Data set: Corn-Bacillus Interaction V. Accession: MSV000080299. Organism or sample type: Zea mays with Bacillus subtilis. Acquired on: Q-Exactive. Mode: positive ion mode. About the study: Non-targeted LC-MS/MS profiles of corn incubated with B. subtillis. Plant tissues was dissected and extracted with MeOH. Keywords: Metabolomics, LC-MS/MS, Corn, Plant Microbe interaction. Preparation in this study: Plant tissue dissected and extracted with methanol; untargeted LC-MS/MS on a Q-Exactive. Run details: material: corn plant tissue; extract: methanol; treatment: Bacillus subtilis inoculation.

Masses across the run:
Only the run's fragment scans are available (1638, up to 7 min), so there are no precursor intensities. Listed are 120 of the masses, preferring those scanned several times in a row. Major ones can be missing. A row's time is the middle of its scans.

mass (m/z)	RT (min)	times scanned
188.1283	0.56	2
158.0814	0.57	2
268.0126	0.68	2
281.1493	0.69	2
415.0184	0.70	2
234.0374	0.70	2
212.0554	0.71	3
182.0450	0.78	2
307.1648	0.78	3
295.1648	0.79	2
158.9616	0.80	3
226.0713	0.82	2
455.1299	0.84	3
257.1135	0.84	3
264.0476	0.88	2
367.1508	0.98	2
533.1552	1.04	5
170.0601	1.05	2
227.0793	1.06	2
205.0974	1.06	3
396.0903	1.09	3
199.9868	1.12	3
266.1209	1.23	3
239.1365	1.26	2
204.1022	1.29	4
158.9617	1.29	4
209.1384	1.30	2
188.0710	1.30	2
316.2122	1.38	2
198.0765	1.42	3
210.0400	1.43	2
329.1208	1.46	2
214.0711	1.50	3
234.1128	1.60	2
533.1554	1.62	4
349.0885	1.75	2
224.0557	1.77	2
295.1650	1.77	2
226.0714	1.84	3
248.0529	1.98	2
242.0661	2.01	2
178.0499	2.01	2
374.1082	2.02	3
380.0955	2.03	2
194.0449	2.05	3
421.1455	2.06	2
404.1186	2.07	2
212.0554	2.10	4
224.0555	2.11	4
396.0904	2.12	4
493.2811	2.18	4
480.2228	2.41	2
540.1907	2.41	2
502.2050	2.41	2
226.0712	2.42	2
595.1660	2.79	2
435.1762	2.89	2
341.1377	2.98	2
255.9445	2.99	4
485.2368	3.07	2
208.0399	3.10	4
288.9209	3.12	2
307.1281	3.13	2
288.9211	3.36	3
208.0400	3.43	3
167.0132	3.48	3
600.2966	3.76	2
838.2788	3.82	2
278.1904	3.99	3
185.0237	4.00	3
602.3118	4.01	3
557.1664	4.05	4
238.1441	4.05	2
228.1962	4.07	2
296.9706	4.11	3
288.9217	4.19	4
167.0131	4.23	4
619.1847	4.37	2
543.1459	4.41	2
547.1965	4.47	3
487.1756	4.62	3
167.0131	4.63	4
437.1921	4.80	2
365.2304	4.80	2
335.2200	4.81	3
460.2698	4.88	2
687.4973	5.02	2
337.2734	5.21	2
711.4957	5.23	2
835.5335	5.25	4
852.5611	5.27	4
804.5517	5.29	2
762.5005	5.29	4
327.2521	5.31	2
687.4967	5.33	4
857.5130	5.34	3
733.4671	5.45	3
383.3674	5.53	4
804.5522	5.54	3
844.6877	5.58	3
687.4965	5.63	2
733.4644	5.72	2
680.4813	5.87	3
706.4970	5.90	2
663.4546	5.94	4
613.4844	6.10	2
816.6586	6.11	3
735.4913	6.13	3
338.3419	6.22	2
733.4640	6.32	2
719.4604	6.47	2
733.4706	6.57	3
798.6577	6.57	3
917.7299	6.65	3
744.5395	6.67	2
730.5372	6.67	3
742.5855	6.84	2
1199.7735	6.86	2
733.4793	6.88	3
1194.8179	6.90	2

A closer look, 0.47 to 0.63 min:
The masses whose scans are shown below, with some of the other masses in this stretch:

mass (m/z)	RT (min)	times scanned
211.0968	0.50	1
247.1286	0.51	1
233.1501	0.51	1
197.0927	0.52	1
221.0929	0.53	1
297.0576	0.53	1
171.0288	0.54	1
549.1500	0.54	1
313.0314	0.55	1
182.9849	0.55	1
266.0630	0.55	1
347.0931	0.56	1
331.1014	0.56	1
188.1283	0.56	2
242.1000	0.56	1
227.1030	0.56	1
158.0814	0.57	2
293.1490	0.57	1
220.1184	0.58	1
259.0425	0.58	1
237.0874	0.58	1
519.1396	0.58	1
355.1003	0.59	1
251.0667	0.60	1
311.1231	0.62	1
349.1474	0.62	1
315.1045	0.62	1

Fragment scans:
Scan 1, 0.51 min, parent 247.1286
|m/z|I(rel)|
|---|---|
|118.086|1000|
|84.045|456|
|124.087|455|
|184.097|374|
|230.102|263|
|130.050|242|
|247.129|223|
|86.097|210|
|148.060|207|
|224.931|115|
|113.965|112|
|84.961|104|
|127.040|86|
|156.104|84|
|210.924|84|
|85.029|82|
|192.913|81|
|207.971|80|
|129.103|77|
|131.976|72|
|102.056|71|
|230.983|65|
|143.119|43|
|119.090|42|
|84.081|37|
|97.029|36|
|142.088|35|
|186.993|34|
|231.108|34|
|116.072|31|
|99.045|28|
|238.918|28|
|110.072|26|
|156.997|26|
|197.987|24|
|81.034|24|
C10H19N2O5+; most likely C10H18N2O5 as [M+H]+. No structure assigned. Class: Carboxylic acids and derivatives. A better scan would help confirm this.
Ranked candidates for C10H18N2O5 [M+H]+: gamma-glutamylvaline, CC(C)C(NC(=O)CCC(N)C(=O)O)C(=O)O, p=0.19 | 2-amino-5-[[(1S)-1-carboxybutyl]amino]-5-oxopentanoic acid, CCCC(NC(=O)CCC(N)C(=O)O)C(=O)O, p=0.13 | none of these, p=0.68
Fragment ions: 84.045 C4H6NO+ (loss of C6H13NO4) | 85.029 C4H5O2+ (loss of C6H14N2O3) | 86.097 C5H12N+ (loss of C5H7NO5) | 102.056 C4H8NO2+ (loss of C6H11NO3) | 118.086 C5H12NO2+ (loss of C5H7NO3) | 130.050 C5H8NO3+ (loss of C5H11NO2) | 143.119 C7H15N2O+ (loss of C3H4O4) | 148.060 C5H10NO4+ (loss of C5H9NO) | 184.097 C9H14NO3+ (loss of CH5NO2) | 230.102 C10H16NO5+ (loss of NH3) | 247.129 C10H19N2O5+ (precursor)

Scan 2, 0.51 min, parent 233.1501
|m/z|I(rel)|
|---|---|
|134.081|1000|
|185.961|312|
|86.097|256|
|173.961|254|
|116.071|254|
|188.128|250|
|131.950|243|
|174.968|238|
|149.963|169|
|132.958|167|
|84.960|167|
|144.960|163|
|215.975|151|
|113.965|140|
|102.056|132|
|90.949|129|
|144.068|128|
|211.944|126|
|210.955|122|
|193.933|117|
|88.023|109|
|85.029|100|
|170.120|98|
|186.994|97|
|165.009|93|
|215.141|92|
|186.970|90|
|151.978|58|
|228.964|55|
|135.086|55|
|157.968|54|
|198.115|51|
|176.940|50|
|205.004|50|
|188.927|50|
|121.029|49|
C10H21N2O4+; most likely C10H20N2O4 as [M+H]+. No structure assigned. Some main peaks are unassigned, so the spectrum may be mixed.

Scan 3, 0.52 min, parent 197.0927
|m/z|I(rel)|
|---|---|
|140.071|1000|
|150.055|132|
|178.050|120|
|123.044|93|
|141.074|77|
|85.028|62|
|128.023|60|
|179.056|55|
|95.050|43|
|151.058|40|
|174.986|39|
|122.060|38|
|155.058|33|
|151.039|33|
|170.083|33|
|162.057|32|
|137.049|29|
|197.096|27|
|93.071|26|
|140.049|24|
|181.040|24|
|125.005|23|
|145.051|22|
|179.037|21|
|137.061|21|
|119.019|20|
Composition C9H13N2O3+; not identified further. A better scan would help confirm this.
Fragment ions: 85.028 C4H5O2+ (loss of C5H8N2O) | 123.044 C7H7O2+ (loss of C2H6N2O) | 140.071 C7H10NO2+ (loss of C2H3NO) | 150.055 C8H8NO2+ (loss of CH5NO)

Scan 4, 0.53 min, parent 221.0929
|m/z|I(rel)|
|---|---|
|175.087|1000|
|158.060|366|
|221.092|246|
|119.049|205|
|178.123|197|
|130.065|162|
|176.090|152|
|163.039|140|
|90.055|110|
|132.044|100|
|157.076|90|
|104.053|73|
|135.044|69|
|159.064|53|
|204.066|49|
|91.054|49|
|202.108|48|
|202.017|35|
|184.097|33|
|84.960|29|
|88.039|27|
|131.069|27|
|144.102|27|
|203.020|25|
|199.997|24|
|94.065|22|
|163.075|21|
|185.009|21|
[M+H]+ of C11H12N2O3; best candidate, uncertain: Oxindolylalanine, NC(CC1C(=O)Nc2ccccc21)C(=O)O.
Ranked candidates for C11H12N2O3 [M+H]+: Oxindolylalanine, NC(CC1C(=O)Nc2ccccc21)C(=O)O, p=0.58 | O=C(O)C1CC2c3ccccc3NOC2N1, p=0.04 | 2-(3-amino-2-oxo-3,4-dihydro-1H-quinolin-4-yl)acetic acid, NC1C(=O)Nc2ccccc2C1CC(=O)O, p=0.04 | O=C(O)C1CC2(O)c3ccccc3NC2N1, p=0.03 | none of these, p=0.31
Fragment ions: 90.055 C3H8NO2+ (loss of C8H5NO) | 91.054 C7H7+ (loss of C4H6N2O3) | 119.049 C8H7O+ (loss of C3H6N2O2) | 130.065 C9H8N+ (loss of C2H5NO3) | 132.044 C8H6NO+ (loss of C3H7NO2) | 135.044 C8H7O2+ (loss of C3H6N2O) | 157.076 C10H9N2+ (loss of CH2O2 + H2O) | 158.060 C10H8NO+ (loss of CH5NO2) | 163.039 C9H7O3+ (loss of C2H6N2) | 175.087 C10H11N2O+ (loss of CH2O2) | 204.066 C11H10NO3+ (loss of NH3) | 221.092 C11H13N2O3+ (precursor)

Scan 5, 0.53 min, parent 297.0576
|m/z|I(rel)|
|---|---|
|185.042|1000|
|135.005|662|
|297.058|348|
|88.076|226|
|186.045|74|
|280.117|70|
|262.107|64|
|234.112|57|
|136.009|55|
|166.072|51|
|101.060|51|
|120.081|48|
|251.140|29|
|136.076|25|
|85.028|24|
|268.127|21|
C11H14NaO8+; most likely C11H14O8 as [M+Na]+. No structure assigned. A better scan would help confirm this.
Ranked candidates for C11H14O8 [M+Na]+: Erigeroside, O=c1ccocc1OC1OC(CO)C(O)C(O)C1O, p=0.12 | O=C(OC1OC(CO)C(O)C(O)C1O)c1ccco1 (in silico), p=0.05 | none of these, p=0.83
Fragment ions: 101.060 C5H9O2+ (loss of C6H5NaO6) | 135.005 C5H4NaO3+ (loss of C6H10O5) | 185.042 C6H10NaO5+ (loss of C5H4O3) | 297.058 C11H14NaO8+ (precursor)

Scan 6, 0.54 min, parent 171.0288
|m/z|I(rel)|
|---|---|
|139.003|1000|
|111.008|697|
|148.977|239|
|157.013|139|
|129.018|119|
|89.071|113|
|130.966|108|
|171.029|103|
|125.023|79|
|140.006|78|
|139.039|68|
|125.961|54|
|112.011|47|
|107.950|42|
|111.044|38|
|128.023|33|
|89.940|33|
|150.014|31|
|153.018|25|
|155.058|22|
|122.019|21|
C7H7O5+; most likely C7H6O5 as [M+H]+. No structure assigned.
Ranked candidates for C7H6O5 [M+H]+: methyl 2-(2,5-dioxofuran-3-yl)acetate, COC(=O)CC1=CC(=O)OC1=O, p=0.35 | none of these, p=0.65
Fragment ions: 111.008 C5H3O3+ (loss of C2H4O2) | 125.023 C6H5O3+ (loss of CH2O2) | 129.018 C5H5O4+ (loss of C2H2O) | 157.013 C6H5O5+ (loss of CH2) | 171.029 C7H7O5+ (precursor)

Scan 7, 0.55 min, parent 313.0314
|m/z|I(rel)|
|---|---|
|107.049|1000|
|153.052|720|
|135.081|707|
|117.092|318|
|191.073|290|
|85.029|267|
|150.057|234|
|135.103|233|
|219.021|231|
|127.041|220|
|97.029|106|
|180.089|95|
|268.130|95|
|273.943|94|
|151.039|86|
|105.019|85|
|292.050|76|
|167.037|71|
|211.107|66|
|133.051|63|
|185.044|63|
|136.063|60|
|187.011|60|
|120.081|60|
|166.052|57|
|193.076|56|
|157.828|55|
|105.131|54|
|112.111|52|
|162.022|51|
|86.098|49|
Appears at about the same time as scan 5, and the two masses fit one molecule, C11H14O8, as [M+Na]+ there and [M+K]+ here. Going by this scan only: Small ions: 107.049 C7H7O+, 105.019 C3H5O4+, 97.029 C5H5O2+, 85.029 C4H5O2+. Tentative formulas, best first: C12H13N2O4S2+ 0.40. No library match.

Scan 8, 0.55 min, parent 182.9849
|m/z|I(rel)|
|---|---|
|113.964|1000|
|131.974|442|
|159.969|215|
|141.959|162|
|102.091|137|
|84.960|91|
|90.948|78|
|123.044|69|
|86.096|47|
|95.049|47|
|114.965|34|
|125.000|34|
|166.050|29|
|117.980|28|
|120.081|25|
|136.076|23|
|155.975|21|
Likely inorganic or metal-containing ion.

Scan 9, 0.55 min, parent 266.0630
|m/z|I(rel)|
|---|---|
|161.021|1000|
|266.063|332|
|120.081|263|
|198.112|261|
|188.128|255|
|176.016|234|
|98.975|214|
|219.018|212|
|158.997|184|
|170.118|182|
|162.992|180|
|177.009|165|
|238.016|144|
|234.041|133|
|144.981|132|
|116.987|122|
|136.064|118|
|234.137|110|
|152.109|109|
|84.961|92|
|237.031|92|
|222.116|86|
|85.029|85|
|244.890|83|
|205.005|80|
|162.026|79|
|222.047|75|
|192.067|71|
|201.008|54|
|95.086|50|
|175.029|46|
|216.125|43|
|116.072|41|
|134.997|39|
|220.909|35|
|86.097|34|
Best ion formula, uncertain: C10H13NNaO6+. Another ion of the same compound would help confirm this. Some main peaks are unassigned, so the spectrum may be mixed.

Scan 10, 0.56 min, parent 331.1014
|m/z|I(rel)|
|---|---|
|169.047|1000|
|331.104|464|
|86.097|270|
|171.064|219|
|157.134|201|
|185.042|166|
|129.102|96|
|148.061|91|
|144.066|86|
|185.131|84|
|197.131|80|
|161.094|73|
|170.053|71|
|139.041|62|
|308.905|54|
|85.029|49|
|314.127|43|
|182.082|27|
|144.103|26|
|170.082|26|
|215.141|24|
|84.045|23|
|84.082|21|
Losses from the precursor: C6H10O5 to 169.047. Small ions: 144.066 C6H10NO3+, 129.102 C6H13N2O+, 86.097 C5H12N+. Formula: undetermined. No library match.

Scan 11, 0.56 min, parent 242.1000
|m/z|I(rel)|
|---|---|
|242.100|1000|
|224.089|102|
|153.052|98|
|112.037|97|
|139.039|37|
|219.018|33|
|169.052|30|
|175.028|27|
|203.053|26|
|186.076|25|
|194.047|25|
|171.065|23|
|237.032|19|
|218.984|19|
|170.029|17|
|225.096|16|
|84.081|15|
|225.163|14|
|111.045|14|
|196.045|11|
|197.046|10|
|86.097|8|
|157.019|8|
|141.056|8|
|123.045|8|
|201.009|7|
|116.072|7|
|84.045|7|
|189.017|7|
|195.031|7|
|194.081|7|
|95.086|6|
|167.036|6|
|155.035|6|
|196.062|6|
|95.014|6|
[M+Na]+ of C9H17NO5; best candidate, uncertain: pantothenic acid, CC(C)(CO)C(O)C(=O)NCCC(=O)O.
Ranked candidates for C9H17NO5 [M+Na]+: pantothenic acid, CC(C)(CO)C(O)C(=O)NCCC(=O)O, p=0.58 | none of these, p=0.42
Fragment ions: 84.045 C4H6NO+ (loss of C5H11NaO4) | 84.081 C5H10N+ (loss of C4H7NaO5) | 86.097 C5H12N+ (loss of C4H5NaO5) | 95.014 C5H3O2+ | 95.086 C7H11+ (loss of C2H6NNaO5) | 111.045 C6H7O2+ | 112.037 C3H7NNaO2+ (loss of C6H10O3) | 116.072 C5H10NO2+ (loss of C4H7NaO3) | 123.045 C7H7O2+ | 139.039 C7H7O3+ | 141.056 C7H9O3+ | 153.052 C6H10NaO3+ (loss of C3H7NO2) | 155.035 C7H7O4+ | 171.065 C8H11O4+ | 186.076 C8H12NO4+ | 224.089 C9H15NNaO4+ (loss of H2O) | 242.100 C9H17NNaO5+ (precursor)

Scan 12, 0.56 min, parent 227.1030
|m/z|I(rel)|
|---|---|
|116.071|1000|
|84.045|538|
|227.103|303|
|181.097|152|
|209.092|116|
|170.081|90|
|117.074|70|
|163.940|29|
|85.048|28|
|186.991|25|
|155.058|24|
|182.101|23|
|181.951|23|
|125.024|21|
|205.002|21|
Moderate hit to PyroGlu-Pro, O=C1CCC(C(=O)N2CCCC2C(=O)O)N1; C10H14N2O4 as [M+H]+. The formula is firmer than the structure.
Fragment ions: 84.045 C4H6NO+ (loss of C6H9NO3) | 116.071 C5H10NO2+ (loss of C5H5NO2) | 181.097 C9H13N2O2+ (loss of CH2O2) | 209.092 C10H13N2O3+ (loss of H2O) | 227.103 C10H15N2O4+ (precursor)

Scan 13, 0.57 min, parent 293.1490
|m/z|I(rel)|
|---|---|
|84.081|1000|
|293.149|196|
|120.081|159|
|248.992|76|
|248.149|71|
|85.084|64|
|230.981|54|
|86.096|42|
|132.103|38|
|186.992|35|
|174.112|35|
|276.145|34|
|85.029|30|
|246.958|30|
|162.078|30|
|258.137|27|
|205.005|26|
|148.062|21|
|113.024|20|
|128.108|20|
Best ion formula, uncertain: C15H21N2O4+. A better scan would help confirm this.
Fragment ions: 84.081 C5H10N+ | 86.096 C5H12N+ | 120.081 C8H10N+ (loss of C7H11NO4) | 293.149 C15H21N2O4+ (precursor)

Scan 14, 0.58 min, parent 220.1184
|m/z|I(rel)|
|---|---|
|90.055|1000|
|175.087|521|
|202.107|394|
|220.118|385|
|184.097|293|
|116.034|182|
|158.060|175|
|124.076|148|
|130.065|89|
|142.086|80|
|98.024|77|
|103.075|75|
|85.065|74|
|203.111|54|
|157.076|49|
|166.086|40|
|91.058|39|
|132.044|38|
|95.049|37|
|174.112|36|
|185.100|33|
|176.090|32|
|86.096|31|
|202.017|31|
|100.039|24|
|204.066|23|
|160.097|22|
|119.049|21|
Elutes with scan 11, and together they fit one molecule, C9H17NO5, as [M+Na]+ there and [M+H]+ here. [M+H]+ of C9H17NO5, probably pantothenic acid, CC(C)(CO)C(O)C(=O)NCCC(=O)O.
Ranked candidates for C9H17NO5 [M+H]+: pantothenic acid, CC(C)(CO)C(O)C(=O)NCCC(=O)O, p=0.88 | none of these, p=0.12
Fragment ions: 85.065 C5H9O+ (loss of C4H9NO4) | 90.055 C3H8NO2+ (loss of C6H10O3) | 98.024 C4H4NO2+ | 103.075 C5H11O2+ (loss of C4H7NO3) | 116.034 C4H6NO3+ (loss of C5H12O2) | 124.076 C7H10NO+ | 130.065 C9H8N+ | 142.086 C7H12NO2+ (loss of C2H6O3) | 184.097 C9H14NO3+ (loss of 2 H2O) | 202.107 C9H16NO4+ (loss of H2O) | 220.118 C9H18NO5+ (precursor)

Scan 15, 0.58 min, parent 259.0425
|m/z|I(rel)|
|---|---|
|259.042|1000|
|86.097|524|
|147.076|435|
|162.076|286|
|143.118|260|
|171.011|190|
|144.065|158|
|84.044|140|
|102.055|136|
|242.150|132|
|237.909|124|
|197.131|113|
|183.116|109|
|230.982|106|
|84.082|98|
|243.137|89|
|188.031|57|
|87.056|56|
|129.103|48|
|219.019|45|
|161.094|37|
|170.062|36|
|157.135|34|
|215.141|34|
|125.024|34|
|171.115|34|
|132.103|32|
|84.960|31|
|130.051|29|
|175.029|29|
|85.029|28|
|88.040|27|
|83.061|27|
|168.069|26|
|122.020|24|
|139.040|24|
Small ions: 88.040 C3H6NO2+, 85.029 C4H5O2+, 84.044 C4H6NO+. Formula: undetermined. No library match.

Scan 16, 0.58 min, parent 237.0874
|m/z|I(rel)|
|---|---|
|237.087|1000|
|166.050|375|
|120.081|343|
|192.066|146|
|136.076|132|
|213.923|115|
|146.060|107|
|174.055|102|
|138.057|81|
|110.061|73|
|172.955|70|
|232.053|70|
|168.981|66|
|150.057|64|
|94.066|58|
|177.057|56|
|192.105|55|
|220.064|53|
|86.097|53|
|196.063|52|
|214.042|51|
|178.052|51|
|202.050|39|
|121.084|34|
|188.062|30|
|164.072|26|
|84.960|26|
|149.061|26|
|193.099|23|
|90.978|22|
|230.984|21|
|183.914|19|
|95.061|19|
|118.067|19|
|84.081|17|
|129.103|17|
[M+H]+ of C11H12N2O4; a weak lead is Formylkynurenine, NC(CC(=O)c1ccccc1NC=O)C(=O)O or something close to it. A better scan would help confirm this.
Ranked candidates for C11H12N2O4 [M+H]+: Formylkynurenine, NC(CC(=O)c1ccccc1NC=O)C(=O)O, p=0.30 | none of these, p=0.70
Fragment ions: 84.081 C5H10N+ (loss of C6H3NO4) | 94.066 C6H8N+ (loss of C5H5NO4) | 95.061 C5H7N2+ (loss of C6H6O4) | 120.081 C8H10N+ (loss of C3H3NO4) | 136.076 C8H10NO+ (loss of C3H3NO3) | 146.060 C9H8NO+ (loss of C2H5NO3) | 166.050 C8H8NO3+ (loss of C3H5NO) | 174.055 C10H8NO2+ (loss of CH5NO2) | 192.066 C10H10NO3+ (loss of CH3NO) | 202.050 C11H8NO3+ (loss of H2O + NH3) | 237.087 C11H13N2O4+ (precursor)

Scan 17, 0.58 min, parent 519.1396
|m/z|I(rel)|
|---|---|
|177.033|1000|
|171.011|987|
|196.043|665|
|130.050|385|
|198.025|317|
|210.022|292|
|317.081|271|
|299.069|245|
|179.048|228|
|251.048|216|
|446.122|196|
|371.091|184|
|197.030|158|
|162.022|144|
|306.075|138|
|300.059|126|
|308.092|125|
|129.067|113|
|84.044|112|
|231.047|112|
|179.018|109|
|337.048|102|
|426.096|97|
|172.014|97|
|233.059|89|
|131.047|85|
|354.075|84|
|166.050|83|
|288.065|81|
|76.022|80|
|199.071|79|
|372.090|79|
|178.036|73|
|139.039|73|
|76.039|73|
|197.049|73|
C19H27N4O11S+; most likely C19H26N4O11S as [M+H]+. No structure assigned.
Fragment ions: 76.022 C2H6NS+ | 76.039 C2H6NO2+ | 84.044 C4H6NO+ | 130.050 C5H8NO3+ | 139.039 C7H7O3+ | 162.022 C5H8NO3S+ | 166.050 C8H8NO3+ | 171.011 C7H7O3S+ | 179.018 C5H7O7+ | 196.043 C9H10NO2S+ | 197.030 C5H9O8+ | 198.025 C4H8NO8+ | 199.071 C8H11N2O4+ | 210.022 C9H8NO3S+ | 299.069 C12H15N2O5S+ | 300.059 C11H12N2O8+• | 317.081 C12H17N2O6S+ | 337.048 C14H13N2O6S+ (loss of C5H14N2O5) | 354.075 C14H16N3O6S+ (loss of C5H11NO5) | 371.091 C15H19N2O7S+ (loss of C4H8N2O4) | 426.096 C17H20N3O8S+ (loss of C2H7NO3) | 446.122 C17H24N3O9S+ (loss of C2H3NO2)

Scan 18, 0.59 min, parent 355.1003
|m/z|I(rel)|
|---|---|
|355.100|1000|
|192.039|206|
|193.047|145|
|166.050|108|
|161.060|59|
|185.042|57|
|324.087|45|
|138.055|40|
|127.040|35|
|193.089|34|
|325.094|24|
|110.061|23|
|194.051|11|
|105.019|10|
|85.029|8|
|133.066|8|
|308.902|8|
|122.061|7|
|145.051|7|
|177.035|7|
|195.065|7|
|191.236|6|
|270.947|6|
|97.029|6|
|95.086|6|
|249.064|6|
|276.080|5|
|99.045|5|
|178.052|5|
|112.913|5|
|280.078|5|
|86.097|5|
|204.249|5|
[M+Na]+ of C14H20O9; a weak lead is Leonuriside A, COc1cc(O)cc(OC)c1OC1OC(CO)C(O)C(O)C1O or something close to it.
Ranked candidates for C14H20O9 [M+Na]+: Leonuriside A, COc1cc(O)cc(OC)c1OC1OC(CO)C(O)C(O)C1O, p=0.18 | Koaburaside, COc1cc(OC2OC(CO)C(O)C(O)C2O)cc(OC)c1O, p=0.08 | none of these, p=0.74
Fragment ions: 85.029 C4H5O2+ | 161.060 C10H9O2+ | 185.042 C6H10NaO5+ (loss of C8H10O4) | 192.039 C8H9NaO4+• | 193.047 C8H10NaO4+ (loss of C6H10O5) | 355.100 C14H20NaO9+ (precursor)

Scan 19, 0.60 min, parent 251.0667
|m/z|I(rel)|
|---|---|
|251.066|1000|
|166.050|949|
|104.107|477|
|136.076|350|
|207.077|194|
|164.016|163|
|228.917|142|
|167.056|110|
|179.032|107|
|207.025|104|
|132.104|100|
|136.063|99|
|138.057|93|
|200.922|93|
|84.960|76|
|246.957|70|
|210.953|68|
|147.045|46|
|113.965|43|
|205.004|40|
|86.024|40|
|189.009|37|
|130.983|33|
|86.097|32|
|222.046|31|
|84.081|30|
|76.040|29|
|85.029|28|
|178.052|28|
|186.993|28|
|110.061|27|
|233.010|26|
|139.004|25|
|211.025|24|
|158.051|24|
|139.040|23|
Losses from the precursor: CO2 to 207.077. Small ions: 136.076 C8H10NO+. Formula: undetermined. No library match.

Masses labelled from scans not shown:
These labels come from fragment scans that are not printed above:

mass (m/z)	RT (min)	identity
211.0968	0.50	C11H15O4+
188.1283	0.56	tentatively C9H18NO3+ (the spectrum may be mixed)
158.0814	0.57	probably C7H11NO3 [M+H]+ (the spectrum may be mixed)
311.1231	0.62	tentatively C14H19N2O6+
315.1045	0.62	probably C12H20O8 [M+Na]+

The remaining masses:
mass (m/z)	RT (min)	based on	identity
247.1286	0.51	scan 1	probably C10H18N2O5 [M+H]+
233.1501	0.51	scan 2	probably C10H20N2O4 [M+H]+ (the spectrum may be mixed)
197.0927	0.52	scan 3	probably C9H13N2O3+
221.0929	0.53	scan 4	tentatively Oxindolylalanine, C11H12N2O3 [M+H]+
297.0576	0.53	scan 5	probably C11H14O8 [M+Na]+
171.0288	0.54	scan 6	probably C7H6O5 [M+H]+
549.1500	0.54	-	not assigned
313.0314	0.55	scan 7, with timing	probably [M+K]+ of the molecule that gives 297.0576 (C11H14O8)
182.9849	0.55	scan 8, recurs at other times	probably an inorganic or metal-containing ion (perhaps background, or a peak's tail)
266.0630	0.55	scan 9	tentatively C10H13NNaO6+ (the spectrum may be mixed)
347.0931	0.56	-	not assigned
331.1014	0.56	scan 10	not assigned
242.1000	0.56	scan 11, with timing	probably [M+Na]+ of the molecule that gives 220.1184 (likely pantothenic acid)
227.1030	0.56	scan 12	tentatively PyroGlu-Pro or an isomer, C10H14N2O4 [M+H]+
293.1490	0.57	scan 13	tentatively C15H21N2O4+
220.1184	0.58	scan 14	likely pantothenic acid, C9H17NO5 [M+H]+
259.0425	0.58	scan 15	not assigned
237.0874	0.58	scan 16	tentatively Formylkynurenine or an isomer, C11H12N2O4 [M+H]+
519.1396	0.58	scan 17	probably C19H26N4O11S [M+H]+
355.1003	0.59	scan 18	tentatively Leonuriside A or an isomer, C14H20O9 [M+Na]+
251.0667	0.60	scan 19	not assigned
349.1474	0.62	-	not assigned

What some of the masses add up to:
- At 0.53 min, 2 masses probably come from one molecule, C11H14O8: 297.0576 [M+Na]+ and 313.0314 [M+K]+.
- At 0.58 min, 2 masses probably come from one molecule, likely pantothenic acid (C9H17NO5): 220.1184 [M+H]+ and 242.1000 [M+Na]+.